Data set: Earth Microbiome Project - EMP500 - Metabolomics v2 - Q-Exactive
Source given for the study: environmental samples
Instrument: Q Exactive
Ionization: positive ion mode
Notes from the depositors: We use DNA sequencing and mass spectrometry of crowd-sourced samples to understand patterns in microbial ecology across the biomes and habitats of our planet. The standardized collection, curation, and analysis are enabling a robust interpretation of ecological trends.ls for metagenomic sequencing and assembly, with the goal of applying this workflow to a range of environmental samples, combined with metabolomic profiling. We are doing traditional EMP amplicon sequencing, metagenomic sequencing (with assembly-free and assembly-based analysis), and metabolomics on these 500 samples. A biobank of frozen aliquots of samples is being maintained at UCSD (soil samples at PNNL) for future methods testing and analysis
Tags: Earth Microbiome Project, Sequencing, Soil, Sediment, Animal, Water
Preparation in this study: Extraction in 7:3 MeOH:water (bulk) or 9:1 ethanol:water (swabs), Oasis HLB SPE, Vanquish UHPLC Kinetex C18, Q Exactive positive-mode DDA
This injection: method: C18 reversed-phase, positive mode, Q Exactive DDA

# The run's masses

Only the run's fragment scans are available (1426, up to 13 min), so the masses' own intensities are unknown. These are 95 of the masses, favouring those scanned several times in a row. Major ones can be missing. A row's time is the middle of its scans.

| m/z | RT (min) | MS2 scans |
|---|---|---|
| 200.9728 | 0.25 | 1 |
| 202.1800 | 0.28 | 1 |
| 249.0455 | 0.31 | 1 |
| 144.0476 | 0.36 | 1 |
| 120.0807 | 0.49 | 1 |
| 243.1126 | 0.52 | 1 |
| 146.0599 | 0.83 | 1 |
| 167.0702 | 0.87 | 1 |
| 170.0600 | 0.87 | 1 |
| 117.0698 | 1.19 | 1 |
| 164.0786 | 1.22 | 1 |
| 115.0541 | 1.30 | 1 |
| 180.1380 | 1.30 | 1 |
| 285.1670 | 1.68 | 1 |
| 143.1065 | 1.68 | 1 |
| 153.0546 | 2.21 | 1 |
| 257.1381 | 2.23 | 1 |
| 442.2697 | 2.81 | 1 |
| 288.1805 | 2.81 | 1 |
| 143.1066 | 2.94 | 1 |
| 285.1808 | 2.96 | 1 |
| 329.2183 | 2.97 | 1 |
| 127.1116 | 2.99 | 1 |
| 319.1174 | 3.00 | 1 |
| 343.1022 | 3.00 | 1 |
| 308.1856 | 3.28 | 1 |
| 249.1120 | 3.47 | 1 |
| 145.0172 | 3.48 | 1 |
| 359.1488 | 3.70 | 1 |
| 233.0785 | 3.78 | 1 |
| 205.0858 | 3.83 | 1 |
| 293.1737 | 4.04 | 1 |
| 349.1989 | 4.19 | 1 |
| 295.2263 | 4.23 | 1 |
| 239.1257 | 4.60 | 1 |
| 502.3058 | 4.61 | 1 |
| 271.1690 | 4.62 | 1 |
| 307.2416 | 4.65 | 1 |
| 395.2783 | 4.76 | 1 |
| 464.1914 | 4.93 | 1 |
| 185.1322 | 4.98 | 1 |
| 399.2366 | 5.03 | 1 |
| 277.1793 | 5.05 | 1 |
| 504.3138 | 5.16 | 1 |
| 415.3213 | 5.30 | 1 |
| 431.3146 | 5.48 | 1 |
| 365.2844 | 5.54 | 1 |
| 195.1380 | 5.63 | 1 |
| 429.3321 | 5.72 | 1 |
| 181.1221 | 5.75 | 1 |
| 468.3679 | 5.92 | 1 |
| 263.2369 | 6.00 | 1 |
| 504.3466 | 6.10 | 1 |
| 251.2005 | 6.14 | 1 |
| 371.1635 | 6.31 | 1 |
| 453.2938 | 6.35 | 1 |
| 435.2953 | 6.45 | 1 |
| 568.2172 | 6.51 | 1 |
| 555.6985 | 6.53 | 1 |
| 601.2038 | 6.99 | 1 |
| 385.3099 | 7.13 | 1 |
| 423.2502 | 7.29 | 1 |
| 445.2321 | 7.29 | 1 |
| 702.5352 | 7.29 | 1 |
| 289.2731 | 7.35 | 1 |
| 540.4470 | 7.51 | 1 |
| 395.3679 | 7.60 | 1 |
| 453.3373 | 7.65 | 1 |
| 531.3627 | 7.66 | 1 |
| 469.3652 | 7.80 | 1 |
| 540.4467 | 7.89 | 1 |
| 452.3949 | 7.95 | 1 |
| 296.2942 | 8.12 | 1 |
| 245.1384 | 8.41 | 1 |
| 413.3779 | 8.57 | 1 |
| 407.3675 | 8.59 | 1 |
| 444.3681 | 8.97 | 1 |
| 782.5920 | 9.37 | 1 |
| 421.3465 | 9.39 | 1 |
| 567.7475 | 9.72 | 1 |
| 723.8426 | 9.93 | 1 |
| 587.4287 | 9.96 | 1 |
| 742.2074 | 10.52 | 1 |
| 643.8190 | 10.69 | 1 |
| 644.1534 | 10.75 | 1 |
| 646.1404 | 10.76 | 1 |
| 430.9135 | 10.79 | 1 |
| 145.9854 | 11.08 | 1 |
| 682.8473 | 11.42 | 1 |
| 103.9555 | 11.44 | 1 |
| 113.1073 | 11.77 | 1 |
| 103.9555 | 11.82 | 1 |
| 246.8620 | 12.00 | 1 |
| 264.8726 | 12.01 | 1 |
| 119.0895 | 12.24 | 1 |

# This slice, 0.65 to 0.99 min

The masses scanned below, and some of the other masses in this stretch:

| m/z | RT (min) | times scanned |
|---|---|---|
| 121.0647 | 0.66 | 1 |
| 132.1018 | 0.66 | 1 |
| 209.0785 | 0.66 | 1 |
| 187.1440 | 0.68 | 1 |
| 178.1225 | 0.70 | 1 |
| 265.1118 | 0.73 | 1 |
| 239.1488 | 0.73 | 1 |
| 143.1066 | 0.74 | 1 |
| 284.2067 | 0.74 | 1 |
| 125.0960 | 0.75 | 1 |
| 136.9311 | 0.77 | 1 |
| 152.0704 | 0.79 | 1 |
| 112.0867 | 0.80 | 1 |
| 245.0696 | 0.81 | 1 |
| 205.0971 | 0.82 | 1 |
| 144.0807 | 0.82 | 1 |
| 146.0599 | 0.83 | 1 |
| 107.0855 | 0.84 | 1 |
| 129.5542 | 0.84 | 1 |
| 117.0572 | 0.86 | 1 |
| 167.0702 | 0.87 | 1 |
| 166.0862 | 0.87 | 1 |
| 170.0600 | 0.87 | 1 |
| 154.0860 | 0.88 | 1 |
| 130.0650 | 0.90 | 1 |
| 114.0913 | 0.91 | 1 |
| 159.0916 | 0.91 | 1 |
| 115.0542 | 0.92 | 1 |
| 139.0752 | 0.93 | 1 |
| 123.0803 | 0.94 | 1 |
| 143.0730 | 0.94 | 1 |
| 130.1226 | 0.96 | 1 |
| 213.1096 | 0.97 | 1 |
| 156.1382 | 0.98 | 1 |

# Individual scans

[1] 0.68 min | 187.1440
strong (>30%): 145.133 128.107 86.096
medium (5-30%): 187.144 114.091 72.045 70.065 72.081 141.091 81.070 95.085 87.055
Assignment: N-(5-acetamidopentyl)acetamide, CC(=O)NCCCCCNC(C)=O; C9H18N2O2, [M+H]+. No standard was run. Likely class: Carboxylic acids and derivatives.
Chance of each structure for C9H18N2O2 [M+H]+: N-(5-acetamidopentyl)acetamide, CC(=O)NCCCCCNC(C)=O, p=0.97; other, p=0.03
Peak formulas, by exact mass: 70.065: C4H8N+; 72.045: C3H6NO+; 72.081: C4H10N+; 81.070: C6H9+; 86.096: C5H12N+; 87.055: C3H7N2O+; 95.085: C7H11+ (C2H8N2O2 lost); 114.091: C6H12NO+ (piece *CCCCNC(C)=O); 128.107: C7H14NO+ (piece *CCCCCNC(C)=O); 141.091: C8H13O2+ (CH6N2 lost); 145.133: C7H17N2O+ (C2H2O lost); 187.144: C9H19N2O2+ (precursor)

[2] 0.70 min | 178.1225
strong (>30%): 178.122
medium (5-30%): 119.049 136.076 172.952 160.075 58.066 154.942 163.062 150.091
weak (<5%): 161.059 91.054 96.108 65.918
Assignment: Ion C11H16NO+, likely [M+H]+ of C11H15NO; structure open.
Peak formulas, by exact mass: 58.066: C3H8N+; 91.054: C7H7+ (C4H9NO lost); 119.049: C8H7O+ (C3H9N lost); 136.076: C8H10NO+ (C3H6 lost); 150.091: C9H12NO+ (C2H4 lost); 178.122: C11H16NO+ (precursor)

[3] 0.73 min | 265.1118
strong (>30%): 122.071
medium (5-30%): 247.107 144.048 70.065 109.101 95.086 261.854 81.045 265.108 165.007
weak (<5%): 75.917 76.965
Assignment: Composition C12H17N4OS+; not identified further. Likely class: Diazines.
Peak formulas, by exact mass: 70.065: C4H8N+; 81.045: C4H5N2+; 95.086: C7H11+; 109.101: C8H13+; 122.071: C6H8N3+; 144.048: C6H10NOS+

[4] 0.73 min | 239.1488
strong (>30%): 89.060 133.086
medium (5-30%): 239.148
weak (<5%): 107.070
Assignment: [M+H]+ of C10H22O6, probably pentaethylene glycol, OCCOCCOCCOCCOCCO. Likely class: Organooxygen compounds.
Chance of each structure for C10H22O6 [M+H]+: pentaethylene glycol, OCCOCCOCCOCCOCCO, p=0.88; other, p=0.12
Peak formulas, by exact mass: 89.060: C4H9O2+ (piece *CCOCCO); 107.070: C4H11O3+ (piece *OCCOCCO); 133.086: C6H13O3+ (piece *CCOCCOCCO); 239.148: C10H23O6+ (precursor)

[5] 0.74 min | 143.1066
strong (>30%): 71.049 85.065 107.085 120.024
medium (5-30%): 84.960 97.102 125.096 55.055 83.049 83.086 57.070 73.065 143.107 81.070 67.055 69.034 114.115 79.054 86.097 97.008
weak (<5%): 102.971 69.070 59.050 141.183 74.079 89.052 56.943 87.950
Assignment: Composition C8H15O2+; not identified further.
Peak formulas, by exact mass: 55.055: C4H7+ (C4H8O2 lost); 57.070: C4H9+ (C4H6O2 lost); 59.050: C3H7O+ (C5H8O lost); 67.055: C5H7+ (C3H8O2 lost); 69.034: C4H5O+ (C4H10O lost); 69.070: C5H9+ (C3H6O2 lost); 71.049: C4H7O+ (C4H8O lost); 73.065: C4H9O+ (C4H6O lost); 79.054: C6H7+; 81.070: C6H9+ (C2H6O2 lost); 83.049: C5H7O+ (C3H8O lost); 83.086: C6H11+ (C2H4O2 lost); 85.065: C5H9O+ (C3H6O lost); 97.102: C7H13+ (CH2O2 lost); 107.085: C8H11+ (2 H2O lost); 125.096: C8H13O+ (H2O lost); 143.107: C8H15O2+ (precursor)

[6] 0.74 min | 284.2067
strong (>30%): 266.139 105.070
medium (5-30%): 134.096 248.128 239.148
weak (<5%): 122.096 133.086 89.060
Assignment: Composition C12H30NO6+; not identified further. This scan alone may not settle the call. Some main peaks are unassigned, so the spectrum may be mixed.

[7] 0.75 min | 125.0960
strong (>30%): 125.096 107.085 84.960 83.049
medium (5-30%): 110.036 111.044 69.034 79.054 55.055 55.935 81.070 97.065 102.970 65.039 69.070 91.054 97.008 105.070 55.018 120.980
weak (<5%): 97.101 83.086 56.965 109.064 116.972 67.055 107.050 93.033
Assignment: Ion C8H13O+, likely [M+H]+ of C8H12O; structure open.
Peak formulas, by exact mass: 55.018: C3H3O+ (C5H10 lost); 55.055: C4H7+ (C4H6O lost); 65.039: C5H5+ (C3H8O lost); 67.055: C5H7+ (C3H6O lost); 69.034: C4H5O+ (C4H8 lost); 69.070: C5H9+ (C3H4O lost); 79.054: C6H7+ (C2H6O lost); 81.070: C6H9+ (C2H4O lost); 83.049: C5H7O+ (C3H6 lost); 83.086: C6H11+ (C2H2O lost); 91.054: C7H7+; 97.065: C6H9O+ (C2H4 lost); 97.101: C7H13+ (CO lost); 107.085: C8H11+ (H2O lost); 109.064: C7H9O+ (CH4 lost); 125.096: C8H13O+ (precursor)

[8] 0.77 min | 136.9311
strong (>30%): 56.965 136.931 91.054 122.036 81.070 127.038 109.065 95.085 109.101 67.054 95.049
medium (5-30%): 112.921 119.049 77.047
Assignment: Precursor loses HPO3 to 56.965. No confident formula. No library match.

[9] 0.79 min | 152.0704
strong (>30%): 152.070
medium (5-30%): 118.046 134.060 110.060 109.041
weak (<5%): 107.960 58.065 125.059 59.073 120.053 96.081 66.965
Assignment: Composition C8H10NO2+; not identified further.

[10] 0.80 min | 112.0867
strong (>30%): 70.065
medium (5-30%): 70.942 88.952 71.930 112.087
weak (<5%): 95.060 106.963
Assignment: Ion C5H10N3+, likely [M+H]+ of C5H9N3; structure open.
Chance of each structure for C5H9N3 [M+H]+: 2,5-dihydropyrrole-1-carboximidamide, N=C(N)N1CC=CC1, p=0.35; pyrrolidin-2-ylcyanamide, N#CNC1CCCN1, p=0.23; other, p=0.42
Peak formulas, by exact mass: 70.065: C4H8N+ (CH2N2 lost); 112.087: C5H10N3+ (precursor)

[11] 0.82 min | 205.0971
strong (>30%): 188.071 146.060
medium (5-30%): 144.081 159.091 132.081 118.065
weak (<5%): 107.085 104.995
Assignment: Putatively Tryptophan (C11H12N2O2, [M+H]+): NC(Cc1c[nH]c2ccccc12)C(=O)O Alternative with the same formula: O=C(O)CNCc1c[nH]c2ccccc12. Belongs to Indoles and derivatives.
Peak formulas, by exact mass: 118.065: C8H8N+ (C3H5NO2 lost); 132.081: C9H10N+ (C2H3NO2 lost); 144.081: C10H10N+ (CH3NO2 lost); 146.060: C9H8NO+ (C2H5NO lost); 159.091: C10H11N2+ (CH2O2 lost); 188.071: C11H10NO2+ (NH3 lost)

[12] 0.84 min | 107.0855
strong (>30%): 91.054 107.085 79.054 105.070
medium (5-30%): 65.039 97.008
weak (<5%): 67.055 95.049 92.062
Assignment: Elutes with scan 7, and together they fit one molecule, C8H12O, as [M+H]+ there and [M+H-H2O]+ here. So this ion is probably C8H11+.
Peak formulas, by exact mass: 65.039: C5H5+ (C3H6 lost); 67.055: C5H7+ (C3H4 lost); 79.054: C6H7+ (C2H4 lost); 91.054: C7H7+ (CH4 lost); 107.085: C8H11+ (precursor)

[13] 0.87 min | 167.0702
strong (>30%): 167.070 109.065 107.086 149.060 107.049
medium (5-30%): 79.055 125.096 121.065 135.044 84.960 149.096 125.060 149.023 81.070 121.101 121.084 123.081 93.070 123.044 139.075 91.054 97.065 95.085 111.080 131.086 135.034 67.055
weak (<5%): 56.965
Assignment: Composition C9H11O3+; not identified further.
Peak formulas, by exact mass: 67.055: C5H7+; 79.055: C6H7+ (C3H4O3 lost); 81.070: C6H9+ (C3H2O3 lost); 91.054: C7H7+ (C2H4O3 lost); 93.070: C7H9+ (C2H2O3 lost); 95.085: C7H11+ (C2O3 lost); 97.065: C6H9O+ (C3H2O2 lost); 107.049: C7H7O+ (C2H4O2 lost); 109.065: C7H9O+ (C2H2O2 lost); 111.080: C7H11O+ (C2O2 lost); 121.065: C8H9O+ (CH2O2 lost); 123.044: C7H7O2+ (C2H4O lost); 123.081: C8H11O+ (CO2 lost); 125.060: C7H9O2+ (C2H2O lost); 135.044: C8H7O2+ (CH4O lost); 139.075: C8H11O2+ (CO lost); 149.060: C9H9O2+ (H2O lost); 167.070: C9H11O3+ (precursor)

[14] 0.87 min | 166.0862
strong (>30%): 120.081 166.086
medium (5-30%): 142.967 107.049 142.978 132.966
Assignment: Composition C9H12NO2+; not identified further.
Peak formulas, by exact mass: 107.049: C7H7O+ (C2H5NO lost); 120.081: C8H10N+ (CH2O2 lost); 166.086: C9H12NO2+ (precursor)

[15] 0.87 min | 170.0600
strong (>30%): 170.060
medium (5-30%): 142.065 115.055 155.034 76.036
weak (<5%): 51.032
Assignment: Composition C11H8NO+; not identified further.
Peak formulas, by exact mass: 115.055: C9H7+ (C2HNO lost); 142.065: C10H8N+ (CO lost); 170.060: C11H8NO+ (precursor)

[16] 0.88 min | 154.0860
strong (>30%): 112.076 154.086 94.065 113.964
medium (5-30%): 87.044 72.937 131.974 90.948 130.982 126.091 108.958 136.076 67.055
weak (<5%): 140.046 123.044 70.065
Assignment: Composition C8H12NO2+; not identified further.
Peak formulas, by exact mass: 67.055: C5H7+ (C3H5NO2 lost); 87.044: C4H7O2+ (C4H5N lost); 94.065: C6H8N+ (C2H4O2 lost); 112.076: C6H10NO+ (C2H2O lost); 123.044: C7H7O2+ (CH5N lost); 126.091: C7H12NO+ (CO lost); 136.076: C8H10NO+ (H2O lost); 154.086: C8H12NO2+ (precursor)

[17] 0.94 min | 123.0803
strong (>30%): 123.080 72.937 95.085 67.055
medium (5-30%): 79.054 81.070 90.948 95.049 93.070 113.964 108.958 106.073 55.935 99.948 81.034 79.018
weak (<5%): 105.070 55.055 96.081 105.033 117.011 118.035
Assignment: Ion C8H11O+, likely [M+H]+ of C8H10O; structure open.
Chance of each structure for C8H10O [M+H]+: 2-Methylbenzyl alcohol, Cc1ccccc1CO, p=0.05; 3-methylbenzyl alcohol, Cc1cccc(CO)c1, p=0.04; 4-Ethylphenol, CCc1ccc(O)cc1, p=0.04; 1-Phenylethanol, CC(O)c1ccccc1, p=0.04; 4-Methylbenzyl alcohol, Cc1ccc(CO)cc1, p=0.03; other, p=0.80
Peak formulas, by exact mass: 55.055: C4H7+ (C4H4O lost); 67.055: C5H7+ (C3H4O lost); 79.018: C5H3O+ (C3H8 lost); 79.054: C6H7+ (C2H4O lost); 81.034: C5H5O+ (C3H6 lost); 81.070: C6H9+ (C2H2O lost); 93.070: C7H9+ (CH2O lost); 95.049: C6H7O+ (C2H4 lost); 95.085: C7H11+ (CO lost); 105.070: C8H9+ (H2O lost); 123.080: C8H11O+ (precursor)

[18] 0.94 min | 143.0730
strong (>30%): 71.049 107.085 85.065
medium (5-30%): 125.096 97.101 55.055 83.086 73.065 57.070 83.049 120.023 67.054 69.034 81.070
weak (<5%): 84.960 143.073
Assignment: No confident formula. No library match.

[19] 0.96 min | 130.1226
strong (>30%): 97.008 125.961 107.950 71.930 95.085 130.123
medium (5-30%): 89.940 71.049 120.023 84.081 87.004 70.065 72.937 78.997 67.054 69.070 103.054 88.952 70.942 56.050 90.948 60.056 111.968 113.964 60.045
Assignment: Ion C7H16NO+, likely [M+H]+ of C7H15NO; structure open. Some main peaks are unassigned, so the spectrum may be mixed.

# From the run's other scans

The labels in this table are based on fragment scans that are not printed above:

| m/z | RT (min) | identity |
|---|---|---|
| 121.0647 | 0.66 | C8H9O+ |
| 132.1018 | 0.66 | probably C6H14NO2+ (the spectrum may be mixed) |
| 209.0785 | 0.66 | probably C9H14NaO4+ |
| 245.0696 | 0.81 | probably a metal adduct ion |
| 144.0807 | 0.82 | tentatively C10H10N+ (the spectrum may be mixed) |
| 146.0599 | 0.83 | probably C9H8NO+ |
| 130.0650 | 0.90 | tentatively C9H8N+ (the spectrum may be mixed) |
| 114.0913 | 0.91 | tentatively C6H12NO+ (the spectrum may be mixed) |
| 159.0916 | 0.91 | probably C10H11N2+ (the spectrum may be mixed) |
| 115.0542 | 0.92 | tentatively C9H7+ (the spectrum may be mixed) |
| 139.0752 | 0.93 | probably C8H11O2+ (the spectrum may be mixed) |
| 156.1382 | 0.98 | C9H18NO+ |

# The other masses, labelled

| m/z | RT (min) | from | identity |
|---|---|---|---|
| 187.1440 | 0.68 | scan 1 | N-(5-acetamidopentyl)acetamide, C9H18N2O2 [M+H]+ |
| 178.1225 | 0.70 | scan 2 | probably C11H15NO [M+H]+ |
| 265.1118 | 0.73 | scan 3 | C12H17N4OS+ |
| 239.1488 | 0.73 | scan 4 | likely pentaethylene glycol, C10H22O6 [M+H]+, usually a lab contaminant |
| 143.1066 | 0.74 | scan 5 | C8H15O2+ |
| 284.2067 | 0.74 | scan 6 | probably C12H30NO6+ (the spectrum may be mixed) |
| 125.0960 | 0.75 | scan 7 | probably C8H12O [M+H]+ |
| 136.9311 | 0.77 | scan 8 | not assigned |
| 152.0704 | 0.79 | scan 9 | probably C8H10NO2+ |
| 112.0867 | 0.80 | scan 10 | probably C5H9N3 [M+H]+ |
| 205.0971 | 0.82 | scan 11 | putatively Tryptophan or an isomer, C11H12N2O2 [M+H]+ |
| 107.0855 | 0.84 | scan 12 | C8H11+ |
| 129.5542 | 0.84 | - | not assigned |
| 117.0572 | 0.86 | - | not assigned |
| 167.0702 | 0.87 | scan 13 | C9H11O3+ |
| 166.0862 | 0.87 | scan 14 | C9H12NO2+ |
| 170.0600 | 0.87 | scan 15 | C11H8NO+ |
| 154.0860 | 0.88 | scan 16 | C8H12NO2+ |
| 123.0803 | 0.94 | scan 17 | probably C8H10O [M+H]+ |
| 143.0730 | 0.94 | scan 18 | not assigned |
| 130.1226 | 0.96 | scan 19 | probably C7H15NO [M+H]+ (the spectrum may be mixed) |
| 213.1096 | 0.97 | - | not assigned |